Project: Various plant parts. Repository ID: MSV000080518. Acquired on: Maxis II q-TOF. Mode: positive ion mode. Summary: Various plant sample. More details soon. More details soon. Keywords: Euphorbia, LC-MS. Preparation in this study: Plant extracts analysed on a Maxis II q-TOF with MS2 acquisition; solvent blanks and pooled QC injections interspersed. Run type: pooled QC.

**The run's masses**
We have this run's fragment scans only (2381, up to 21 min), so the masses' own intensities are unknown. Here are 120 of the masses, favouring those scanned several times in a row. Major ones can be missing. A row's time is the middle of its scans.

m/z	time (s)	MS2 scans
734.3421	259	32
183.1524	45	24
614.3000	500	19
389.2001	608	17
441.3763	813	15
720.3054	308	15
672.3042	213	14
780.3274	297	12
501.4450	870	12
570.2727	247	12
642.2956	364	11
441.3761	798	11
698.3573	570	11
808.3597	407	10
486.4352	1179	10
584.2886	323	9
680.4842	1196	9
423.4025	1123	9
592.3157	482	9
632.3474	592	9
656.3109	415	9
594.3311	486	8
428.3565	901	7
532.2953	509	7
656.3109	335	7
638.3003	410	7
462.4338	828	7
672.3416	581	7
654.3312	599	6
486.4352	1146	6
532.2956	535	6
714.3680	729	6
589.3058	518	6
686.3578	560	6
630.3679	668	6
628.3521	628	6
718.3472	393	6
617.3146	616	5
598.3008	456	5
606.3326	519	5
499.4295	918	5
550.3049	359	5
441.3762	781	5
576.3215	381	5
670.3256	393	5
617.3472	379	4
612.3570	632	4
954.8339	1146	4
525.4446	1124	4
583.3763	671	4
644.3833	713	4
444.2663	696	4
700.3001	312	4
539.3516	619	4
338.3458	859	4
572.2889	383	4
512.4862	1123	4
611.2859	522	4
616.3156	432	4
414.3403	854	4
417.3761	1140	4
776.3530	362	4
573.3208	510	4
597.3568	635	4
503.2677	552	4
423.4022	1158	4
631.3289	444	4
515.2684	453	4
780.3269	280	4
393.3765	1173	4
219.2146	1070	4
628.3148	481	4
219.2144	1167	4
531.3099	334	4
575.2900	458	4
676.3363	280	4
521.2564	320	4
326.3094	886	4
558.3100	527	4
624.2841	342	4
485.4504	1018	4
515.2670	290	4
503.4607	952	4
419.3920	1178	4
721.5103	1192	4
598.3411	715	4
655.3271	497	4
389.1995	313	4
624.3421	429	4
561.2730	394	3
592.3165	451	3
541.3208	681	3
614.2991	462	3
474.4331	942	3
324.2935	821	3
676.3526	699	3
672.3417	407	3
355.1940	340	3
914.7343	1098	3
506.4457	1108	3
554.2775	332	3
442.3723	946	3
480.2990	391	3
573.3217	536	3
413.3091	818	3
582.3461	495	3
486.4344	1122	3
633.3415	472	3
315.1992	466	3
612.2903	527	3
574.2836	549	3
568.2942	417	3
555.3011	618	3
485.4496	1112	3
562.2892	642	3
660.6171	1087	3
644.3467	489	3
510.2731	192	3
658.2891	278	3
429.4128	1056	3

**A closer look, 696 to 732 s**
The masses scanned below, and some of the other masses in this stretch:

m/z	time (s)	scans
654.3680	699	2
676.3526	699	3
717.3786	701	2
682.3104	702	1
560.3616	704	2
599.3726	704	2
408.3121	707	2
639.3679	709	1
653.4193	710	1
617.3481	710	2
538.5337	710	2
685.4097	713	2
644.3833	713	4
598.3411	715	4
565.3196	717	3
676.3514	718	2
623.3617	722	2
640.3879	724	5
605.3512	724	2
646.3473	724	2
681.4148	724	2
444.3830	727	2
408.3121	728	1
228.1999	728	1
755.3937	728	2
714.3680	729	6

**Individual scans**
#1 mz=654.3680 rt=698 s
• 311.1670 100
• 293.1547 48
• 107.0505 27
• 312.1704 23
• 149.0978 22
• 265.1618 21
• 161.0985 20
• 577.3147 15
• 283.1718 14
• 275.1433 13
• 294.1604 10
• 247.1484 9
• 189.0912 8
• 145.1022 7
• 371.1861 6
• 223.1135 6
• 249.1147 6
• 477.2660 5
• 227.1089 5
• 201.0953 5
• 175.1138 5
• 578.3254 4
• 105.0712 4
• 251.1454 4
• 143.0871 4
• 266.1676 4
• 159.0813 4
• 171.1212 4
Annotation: Likely formula C37H48O9 ([M+NH4]+, ion C37H52NO9+). Estimated probability 0.98. Likely class: Prenol lipids.
Peak formulas, by exact mass:
m/z 578.3254 C31H48NO9+
m/z 577.3147 C35H45O7+
m/z 477.2660 C30H37O5+
m/z 371.1861 C22H27O5+
m/z 293.1547 C20H21O2+
m/z 275.1433 C20H19O+
m/z 265.1618 C12H25O6+
m/z 247.1484 C19H19+
m/z 223.1135 C16H15O+
m/z 189.0912 C12H13O2+
m/z 159.0813 C11H11O+
m/z 145.1022 C11H13+
m/z 143.0871 C11H11+
m/z 107.0505 C7H7O+
m/z 105.0712 C8H9+

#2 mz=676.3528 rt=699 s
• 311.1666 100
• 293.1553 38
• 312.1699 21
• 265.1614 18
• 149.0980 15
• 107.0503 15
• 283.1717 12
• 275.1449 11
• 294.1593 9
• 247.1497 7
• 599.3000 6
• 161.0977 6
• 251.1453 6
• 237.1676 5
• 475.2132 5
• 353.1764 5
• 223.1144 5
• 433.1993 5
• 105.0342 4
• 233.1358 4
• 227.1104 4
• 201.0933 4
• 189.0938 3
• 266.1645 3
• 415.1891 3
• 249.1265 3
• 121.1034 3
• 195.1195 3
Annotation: Ion formula C39H50NO9+; adduct and structure open. Estimated probability 0.98. Likely class: Prenol lipids.
Peak formulas, by exact mass:
m/z 599.3000 C37H43O7+
m/z 475.2132 C29H31O6+
m/z 433.1993 C27H29O5+
m/z 293.1553 C20H21O2+
m/z 275.1449 C20H19O+
m/z 265.1614 C12H25O6+
m/z 251.1453 C18H19O+
m/z 247.1497 C19H19+
m/z 237.1676 C11H25O5+
m/z 233.1358 C11H21O5+
m/z 107.0503 C7H7O+
m/z 105.0342 C7H5O+

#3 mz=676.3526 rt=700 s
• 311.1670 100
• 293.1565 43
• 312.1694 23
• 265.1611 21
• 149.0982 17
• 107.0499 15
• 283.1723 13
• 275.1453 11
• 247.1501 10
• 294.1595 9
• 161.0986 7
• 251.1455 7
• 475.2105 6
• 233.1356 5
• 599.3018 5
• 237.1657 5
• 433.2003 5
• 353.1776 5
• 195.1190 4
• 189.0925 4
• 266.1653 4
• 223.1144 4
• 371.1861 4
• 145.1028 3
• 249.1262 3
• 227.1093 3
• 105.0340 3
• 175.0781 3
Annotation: Likely formula C39H46O9 ([M+NH4]+, ion C39H50NO9+). Estimated probability 0.98. Likely class: Prenol lipids.
Peak formulas, by exact mass:
m/z 599.3018 C37H43O7+
m/z 475.2105 C29H31O6+
m/z 433.2003 C27H29O5+
m/z 293.1565 C13H25O7+
m/z 283.1723 C12H27O7+
m/z 247.1501 C19H19+
m/z 237.1657 C18H21+
m/z 233.1356 C11H21O5+
m/z 189.0925 C12H13O2+
m/z 107.0499 C7H7O+

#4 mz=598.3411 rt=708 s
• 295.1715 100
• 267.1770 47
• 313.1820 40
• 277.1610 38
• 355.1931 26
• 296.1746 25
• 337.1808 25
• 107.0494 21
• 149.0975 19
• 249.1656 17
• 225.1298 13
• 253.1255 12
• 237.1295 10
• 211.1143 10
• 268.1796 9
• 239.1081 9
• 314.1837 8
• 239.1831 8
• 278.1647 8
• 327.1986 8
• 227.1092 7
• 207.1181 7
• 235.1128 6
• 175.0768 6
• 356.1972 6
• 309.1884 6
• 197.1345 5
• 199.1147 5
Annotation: Ion formula C34H48NO8+; adduct and structure open. Estimated probability 0.99. Likely class: Prenol lipids.
Peak formulas, by exact mass:
m/z 355.1931 C22H27O4+
m/z 337.1808 C22H25O3+
m/z 309.1884 C14H29O7+
m/z 267.1770 C12H27O6+
m/z 253.1255 C10H21O7+
m/z 249.1656 C19H21+
m/z 239.1081 C16H15O2+
m/z 237.1295 C17H17O+
m/z 235.1128 C17H15O+
m/z 207.1181 C16H15+
m/z 175.0768 C11H11O2+
m/z 149.0975 C10H13O+
m/z 107.0494 C7H7O+

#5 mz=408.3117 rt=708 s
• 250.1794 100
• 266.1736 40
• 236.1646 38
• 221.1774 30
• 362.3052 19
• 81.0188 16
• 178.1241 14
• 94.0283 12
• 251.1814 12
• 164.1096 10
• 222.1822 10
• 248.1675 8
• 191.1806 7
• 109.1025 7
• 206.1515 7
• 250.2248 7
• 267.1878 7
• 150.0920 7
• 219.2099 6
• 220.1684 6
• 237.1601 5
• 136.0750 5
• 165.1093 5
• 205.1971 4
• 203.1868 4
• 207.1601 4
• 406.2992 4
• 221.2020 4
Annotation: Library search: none. Candidate ion formulas, none certain: C24H42NO4+, score 0.90. The first would be C24H41NO4 as [M+H]+. If C24H42NO4+: assigned product ions: 362.3052 C23H40NO2+, 266.1736 C15H24NO3+, 250.1794 C15H24NO2+, 236.1646 C14H22NO2+, 220.1684 C14H22NO+, 219.2099 C16H27+, 205.1971 C15H25+, 191.1806 C14H23+, 178.1241 C11H16NO+, 150.0920 C9H12NO+, 136.0750 C8H10NO+, 109.1025 C8H13+, 94.0283 C5H4NO+. Precursor loses CH2O2 to 362.3052.

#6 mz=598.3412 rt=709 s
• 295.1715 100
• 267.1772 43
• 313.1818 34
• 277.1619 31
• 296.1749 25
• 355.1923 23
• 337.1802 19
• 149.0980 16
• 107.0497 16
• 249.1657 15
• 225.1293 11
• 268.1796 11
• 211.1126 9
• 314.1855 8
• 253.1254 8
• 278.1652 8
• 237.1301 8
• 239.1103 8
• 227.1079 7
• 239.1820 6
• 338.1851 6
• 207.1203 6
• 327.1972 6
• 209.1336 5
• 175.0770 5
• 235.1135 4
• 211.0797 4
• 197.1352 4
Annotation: Ion formula C34H48NO8+; adduct and structure open. Estimated probability 0.99. Likely class: Prenol lipids.
Peak formulas, by exact mass:
m/z 355.1923 C22H27O4+
m/z 337.1802 C22H25O3+
m/z 277.1619 C13H25O6+
m/z 267.1772 C12H27O6+
m/z 253.1254 C10H21O7+
m/z 249.1657 C19H21+
m/z 239.1103 C9H19O7+
m/z 237.1301 C10H21O6+
m/z 235.1135 C17H15O+
m/z 227.1079 C15H15O2+
m/z 225.1293 C16H17O+
m/z 211.1126 C15H15O+
m/z 211.0797 C7H15O7+
m/z 209.1336 C16H17+
m/z 207.1203 C9H19O5+
m/z 175.0770 C11H11O2+
m/z 107.0497 C7H7O+

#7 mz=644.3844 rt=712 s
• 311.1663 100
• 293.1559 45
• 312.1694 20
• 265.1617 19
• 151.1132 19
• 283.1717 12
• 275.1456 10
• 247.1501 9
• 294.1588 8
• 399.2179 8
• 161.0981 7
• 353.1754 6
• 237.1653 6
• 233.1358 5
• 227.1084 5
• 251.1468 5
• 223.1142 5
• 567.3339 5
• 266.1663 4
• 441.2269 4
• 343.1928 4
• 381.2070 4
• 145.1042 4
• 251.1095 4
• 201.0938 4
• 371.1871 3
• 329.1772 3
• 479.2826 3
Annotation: Ion formula C36H54NO9+; adduct and structure open. Estimated probability 1.00. Likely class: Prenol lipids.
Peak formulas, by exact mass:
m/z 567.3339 C34H47O7+
m/z 441.2269 C26H33O6+
m/z 399.2179 C24H31O5+
m/z 353.1754 C22H25O4+
m/z 265.1617 C12H25O6+
m/z 251.1468 C11H23O6+
m/z 247.1501 C19H19+
m/z 237.1653 C18H21+
m/z 233.1358 C11H21O5+
m/z 227.1084 C15H15O2+
m/z 151.1132 C10H15O+

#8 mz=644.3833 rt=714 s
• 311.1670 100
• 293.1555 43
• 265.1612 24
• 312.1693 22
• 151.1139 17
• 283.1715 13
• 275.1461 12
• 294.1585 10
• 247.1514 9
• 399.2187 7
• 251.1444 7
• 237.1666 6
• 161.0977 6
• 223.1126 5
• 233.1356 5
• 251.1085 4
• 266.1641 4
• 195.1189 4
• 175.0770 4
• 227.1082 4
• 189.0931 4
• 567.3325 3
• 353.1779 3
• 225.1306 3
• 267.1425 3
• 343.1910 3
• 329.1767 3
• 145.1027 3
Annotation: Likely formula C36H50O9 ([M+NH4]+, ion C36H54NO9+). Estimated probability 0.99. Likely class: Prenol lipids.
Peak formulas, by exact mass:
m/z 399.2187 C24H31O5+
m/z 275.1461 C13H23O6+
m/z 251.1444 C18H19O+
m/z 251.1085 C17H15O2+
m/z 247.1514 C12H23O5+
m/z 237.1666 C11H25O5+
m/z 233.1356 C11H21O5+
m/z 223.1126 C16H15O+
m/z 175.0770 C11H11O2+

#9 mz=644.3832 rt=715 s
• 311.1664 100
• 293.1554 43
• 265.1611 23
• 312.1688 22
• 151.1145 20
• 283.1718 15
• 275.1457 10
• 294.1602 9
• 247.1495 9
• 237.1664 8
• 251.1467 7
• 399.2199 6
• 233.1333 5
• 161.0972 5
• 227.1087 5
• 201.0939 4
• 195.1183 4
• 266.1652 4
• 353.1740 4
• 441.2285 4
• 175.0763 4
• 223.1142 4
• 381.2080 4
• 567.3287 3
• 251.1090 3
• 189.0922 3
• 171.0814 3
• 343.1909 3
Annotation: Ion formula C36H54NO9+; adduct and structure open. Estimated probability 1.00. Likely class: Prenol lipids.
Peak formulas, by exact mass:
m/z 441.2285 C26H33O6+
m/z 399.2199 C24H31O5+
m/z 353.1740 C22H25O4+
m/z 251.1467 C11H23O6+
m/z 247.1495 C19H19+
m/z 237.1664 C11H25O5+
m/z 233.1333 C18H17+
m/z 227.1087 C15H15O2+
m/z 195.1183 C15H15+
m/z 161.0972 C11H13O+

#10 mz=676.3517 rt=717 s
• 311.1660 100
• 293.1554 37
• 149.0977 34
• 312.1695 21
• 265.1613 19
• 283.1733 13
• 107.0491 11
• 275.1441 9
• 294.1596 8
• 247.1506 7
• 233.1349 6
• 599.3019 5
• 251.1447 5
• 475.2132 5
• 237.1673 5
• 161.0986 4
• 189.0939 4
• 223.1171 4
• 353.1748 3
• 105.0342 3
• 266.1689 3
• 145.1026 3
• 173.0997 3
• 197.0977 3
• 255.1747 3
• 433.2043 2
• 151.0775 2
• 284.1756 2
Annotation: Ion formula C39H50NO9+; adduct and structure open. Estimated probability 0.98. Likely class: Prenol lipids.
Peak formulas, by exact mass:
m/z 599.3019 C37H43O7+
m/z 475.2132 C29H31O6+
m/z 283.1733 C12H27O7+
m/z 275.1441 C20H19O+
m/z 251.1447 C18H19O+
m/z 247.1506 C12H23O5+
m/z 237.1673 C11H25O5+
m/z 107.0491 C7H7O+

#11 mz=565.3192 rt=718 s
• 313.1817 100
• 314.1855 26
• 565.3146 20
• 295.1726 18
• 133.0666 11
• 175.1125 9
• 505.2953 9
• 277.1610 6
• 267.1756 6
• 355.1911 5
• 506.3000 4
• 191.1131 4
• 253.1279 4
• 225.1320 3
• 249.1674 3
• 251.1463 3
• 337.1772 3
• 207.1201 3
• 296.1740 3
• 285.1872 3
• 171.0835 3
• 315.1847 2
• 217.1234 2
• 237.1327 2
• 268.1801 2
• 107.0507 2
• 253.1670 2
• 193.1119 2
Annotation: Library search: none. Candidate ion formulas, none certain: C31H49O7S+, score 0.17.

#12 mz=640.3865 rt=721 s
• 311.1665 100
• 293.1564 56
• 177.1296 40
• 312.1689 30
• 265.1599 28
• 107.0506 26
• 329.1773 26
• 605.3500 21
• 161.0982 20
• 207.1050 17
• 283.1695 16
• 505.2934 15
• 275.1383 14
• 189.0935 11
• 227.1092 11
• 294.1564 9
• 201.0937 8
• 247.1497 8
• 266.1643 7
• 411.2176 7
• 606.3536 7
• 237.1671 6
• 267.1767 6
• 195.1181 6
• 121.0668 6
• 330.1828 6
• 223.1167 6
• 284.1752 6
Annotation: Ion formula C37H54NO8+; adduct and structure open. Estimated probability 0.99. Likely class: Prenol lipids.
Peak formulas, by exact mass:
m/z 605.3500 C37H49O7+
m/z 505.2934 C32H41O5+
m/z 411.2176 C25H31O5+
m/z 294.1564 C12H24NO7+
m/z 283.1695 C19H23O2+
m/z 265.1599 C19H21O+
m/z 247.1497 C19H19+
m/z 237.1671 C11H25O5+
m/z 223.1167 C9H19O6+
m/z 195.1181 C15H15+
m/z 107.0506 C7H7O+

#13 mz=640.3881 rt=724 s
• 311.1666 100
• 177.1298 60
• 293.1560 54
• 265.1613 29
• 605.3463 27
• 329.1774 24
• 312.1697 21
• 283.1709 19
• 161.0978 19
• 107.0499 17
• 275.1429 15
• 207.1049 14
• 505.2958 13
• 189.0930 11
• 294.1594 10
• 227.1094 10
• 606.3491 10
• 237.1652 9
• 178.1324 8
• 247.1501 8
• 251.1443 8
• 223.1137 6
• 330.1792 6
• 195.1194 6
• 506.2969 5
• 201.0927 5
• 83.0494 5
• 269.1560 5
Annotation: Ion formula C37H54NO8+; adduct and structure open. Estimated probability 0.99. Likely class: Prenol lipids.
Peak formulas, by exact mass:
m/z 605.3463 C37H49O7+
m/z 505.2958 C32H41O5+
m/z 283.1709 C19H23O2+
m/z 275.1429 C20H19O+
m/z 251.1443 C18H19O+
m/z 247.1501 C19H19+
m/z 237.1652 C18H21+
m/z 227.1094 C8H19O7+
m/z 223.1137 C16H15O+
m/z 201.0927 C13H13O2+
m/z 107.0499 C7H7O+
m/z 83.0494 C5H7O+

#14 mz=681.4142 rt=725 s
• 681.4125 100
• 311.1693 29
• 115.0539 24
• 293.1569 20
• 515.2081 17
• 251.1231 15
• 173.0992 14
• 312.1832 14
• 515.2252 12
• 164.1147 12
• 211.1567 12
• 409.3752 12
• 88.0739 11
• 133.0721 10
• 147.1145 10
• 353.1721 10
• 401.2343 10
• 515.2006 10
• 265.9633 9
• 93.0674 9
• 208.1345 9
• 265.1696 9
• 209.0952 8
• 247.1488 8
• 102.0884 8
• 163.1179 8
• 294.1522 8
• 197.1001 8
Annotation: Best ion formula, uncertain: C39H57N2O8+. This ion alone may not settle the call. Estimated probability 0.83.
Peak formulas, by exact mass:
m/z 681.4125 precursor
m/z 409.3752 C25H49N2O2+
m/z 311.1693 C13H27O8+
m/z 294.1522 C12H24NO7+
m/z 293.1569 C13H25O7+
m/z 265.1696 C18H21N2+
m/z 251.1231 C9H19N2O6+
m/z 247.1488 C19H19+
m/z 209.0952 C15H13O+
m/z 208.1345 C12H18NO2+
m/z 197.1001 C7H17O6+
m/z 115.0539 C9H7+
m/z 93.0674 C2H9N2O2+
m/z 88.0739 C4H10NO+

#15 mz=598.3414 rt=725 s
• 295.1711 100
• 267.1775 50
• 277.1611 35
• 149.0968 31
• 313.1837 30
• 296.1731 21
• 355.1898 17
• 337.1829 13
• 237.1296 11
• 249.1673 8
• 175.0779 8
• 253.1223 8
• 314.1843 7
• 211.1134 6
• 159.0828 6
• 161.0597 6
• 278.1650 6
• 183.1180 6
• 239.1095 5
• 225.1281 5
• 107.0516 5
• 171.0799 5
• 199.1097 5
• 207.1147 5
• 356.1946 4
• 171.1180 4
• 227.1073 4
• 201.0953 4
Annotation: Likely formula C34H44O8 ([M+NH4]+, ion C34H48NO8+). Estimated probability 0.98. Likely class: Prenol lipids.
Peak formulas, by exact mass:
m/z 355.1898 C22H27O4+
m/z 313.1837 C13H29O8+
m/z 267.1775 C12H27O6+
m/z 253.1223 C17H17O2+
m/z 249.1673 C12H25O5+
m/z 239.1095 C9H19O7+
m/z 237.1296 C17H17O+
m/z 225.1281 C16H17O+
m/z 211.1134 C15H15O+
m/z 207.1147 C16H15+
m/z 199.1097 C14H15O+
m/z 183.1180 C14H15+
m/z 171.1180 C13H15+
m/z 171.0799 C12H11O+
m/z 161.0597 C10H9O2+
m/z 149.0968 C10H13O+

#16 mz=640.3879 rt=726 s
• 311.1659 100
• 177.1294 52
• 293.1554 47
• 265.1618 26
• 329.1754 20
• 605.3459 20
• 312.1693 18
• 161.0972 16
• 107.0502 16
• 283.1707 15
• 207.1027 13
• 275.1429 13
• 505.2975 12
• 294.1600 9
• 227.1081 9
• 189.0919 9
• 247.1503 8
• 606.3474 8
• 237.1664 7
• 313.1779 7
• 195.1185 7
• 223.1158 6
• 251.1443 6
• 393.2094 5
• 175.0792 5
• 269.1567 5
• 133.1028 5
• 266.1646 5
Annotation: Ion formula C37H54NO8+; adduct and structure open. Estimated probability 0.99. Likely class: Prenol lipids.
Peak formulas, by exact mass:
m/z 605.3459 C37H49O7+
m/z 505.2975 C32H41O5+
m/z 393.2094 C25H29O4+
m/z 329.1754 C20H25O4+
m/z 313.1779 C20H25O3+
m/z 283.1707 C19H23O2+
m/z 275.1429 C20H19O+
m/z 269.1567 C11H25O7+
m/z 265.1618 C12H25O6+
m/z 251.1443 C18H19O+
m/z 247.1503 C19H19+
m/z 237.1664 C11H25O5+
m/z 227.1081 C15H15O2+
m/z 223.1158 C9H19O6+
m/z 207.1027 C12H15O3+
m/z 195.1185 C15H15+
m/z 189.0919 C12H13O2+
m/z 161.0972 C11H13O+
m/z 133.1028 C10H13+
m/z 107.0502 C7H7O+

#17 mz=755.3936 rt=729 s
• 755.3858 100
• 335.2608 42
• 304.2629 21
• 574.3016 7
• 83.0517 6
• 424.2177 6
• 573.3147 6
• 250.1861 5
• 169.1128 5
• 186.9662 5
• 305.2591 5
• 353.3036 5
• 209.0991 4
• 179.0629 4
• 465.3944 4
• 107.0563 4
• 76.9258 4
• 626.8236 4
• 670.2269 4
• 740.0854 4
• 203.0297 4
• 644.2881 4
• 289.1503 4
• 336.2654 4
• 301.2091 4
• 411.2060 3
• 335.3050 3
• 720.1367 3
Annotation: Best ion formula, uncertain: C44H55N2O9+. This ion alone may not settle the call. Estimated probability 0.56.
Peak formulas, by exact mass:
m/z 755.3858 precursor
m/z 644.2881 C37H42NO9+
m/z 574.3016 C31H44NO9+
m/z 353.3036 C22H41O3+
m/z 335.3050 C21H39N2O+
m/z 305.2591 C19H33N2O+
m/z 304.2629 C20H34NO+
m/z 301.2091 C15H29N2O4+
m/z 209.0991 C8H17O6+
m/z 203.0297 C6H7N2O6+

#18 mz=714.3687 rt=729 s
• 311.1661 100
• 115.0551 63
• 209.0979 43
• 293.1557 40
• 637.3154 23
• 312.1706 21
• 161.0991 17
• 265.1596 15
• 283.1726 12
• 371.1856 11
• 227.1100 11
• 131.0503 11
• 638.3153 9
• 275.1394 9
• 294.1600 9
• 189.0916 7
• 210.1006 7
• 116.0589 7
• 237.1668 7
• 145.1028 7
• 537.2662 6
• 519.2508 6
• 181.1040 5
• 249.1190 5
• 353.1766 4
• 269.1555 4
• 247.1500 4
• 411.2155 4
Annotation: Best ion formula, uncertain: C42H52NO9+. Estimated probability 0.84.
Peak formulas, by exact mass:
m/z 638.3153 C39H44NO7+
m/z 637.3154 C40H45O7+
m/z 537.2662 C35H37O5+
m/z 519.2508 C35H35O4+
m/z 371.1856 C22H27O5+
m/z 283.1726 C12H27O7+
m/z 275.1394 C20H19O+
m/z 269.1555 C18H21O2+
m/z 265.1596 C19H21O+
m/z 237.1668 C11H25O5+
m/z 227.1100 C8H19O7+
m/z 209.0979 C15H13O+
m/z 189.0916 C12H13O2+
m/z 145.1028 C11H13+
m/z 131.0503 C9H7O+
m/z 115.0551 C9H7+

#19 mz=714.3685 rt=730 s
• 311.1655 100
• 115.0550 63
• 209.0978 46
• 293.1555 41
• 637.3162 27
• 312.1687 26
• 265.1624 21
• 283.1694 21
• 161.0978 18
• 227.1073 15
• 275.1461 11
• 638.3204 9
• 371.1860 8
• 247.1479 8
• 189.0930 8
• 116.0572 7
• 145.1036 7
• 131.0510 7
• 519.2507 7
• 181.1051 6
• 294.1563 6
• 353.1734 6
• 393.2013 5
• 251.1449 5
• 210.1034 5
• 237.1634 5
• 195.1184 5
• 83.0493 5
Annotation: Likely formula C42H48O9 ([M+NH4]+, ion C42H52NO9+). Estimated probability 0.84.
Peak formulas, by exact mass:
m/z 637.3162 C40H45O7+
m/z 519.2507 C35H35O4+
m/z 393.2013 C25H29O4+
m/z 371.1860 C22H27O5+
m/z 353.1734 C22H25O4+
m/z 311.1655 C20H23O3+
m/z 283.1694 C19H23O2+
m/z 275.1461 C13H23O6+
m/z 265.1624 C12H25O6+
m/z 251.1449 C18H19O+
m/z 247.1479 C19H19+
m/z 237.1634 C18H21+
m/z 227.1073 C15H15O2+
m/z 209.0978 C15H13O+
m/z 195.1184 C15H15+
m/z 181.1051 C7H17O5+
m/z 115.0550 C9H7+
m/z 83.0493 C5H7O+

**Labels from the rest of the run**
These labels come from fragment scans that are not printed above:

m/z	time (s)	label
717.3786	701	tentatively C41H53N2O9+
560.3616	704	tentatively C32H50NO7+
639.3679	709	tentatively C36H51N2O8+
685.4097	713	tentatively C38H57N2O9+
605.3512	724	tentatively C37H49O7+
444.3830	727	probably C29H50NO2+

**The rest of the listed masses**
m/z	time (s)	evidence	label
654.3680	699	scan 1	probably C37H48O9 [M+NH4]+
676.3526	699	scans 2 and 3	probably C39H46O9 [M+NH4]+
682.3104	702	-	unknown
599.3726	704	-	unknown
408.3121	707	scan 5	unknown
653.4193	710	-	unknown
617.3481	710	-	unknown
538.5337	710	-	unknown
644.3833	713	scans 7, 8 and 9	probably C36H50O9 [M+NH4]+
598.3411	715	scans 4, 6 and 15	probably C34H44O8 [M+NH4]+
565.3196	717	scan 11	unknown
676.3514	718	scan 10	C39H50NO9+
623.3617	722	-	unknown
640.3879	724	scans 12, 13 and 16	C37H54NO8+
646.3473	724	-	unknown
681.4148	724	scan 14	tentatively C39H57N2O8+
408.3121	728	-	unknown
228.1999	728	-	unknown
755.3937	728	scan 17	tentatively C44H55N2O9+
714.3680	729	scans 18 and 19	probably C42H48O9 [M+NH4]+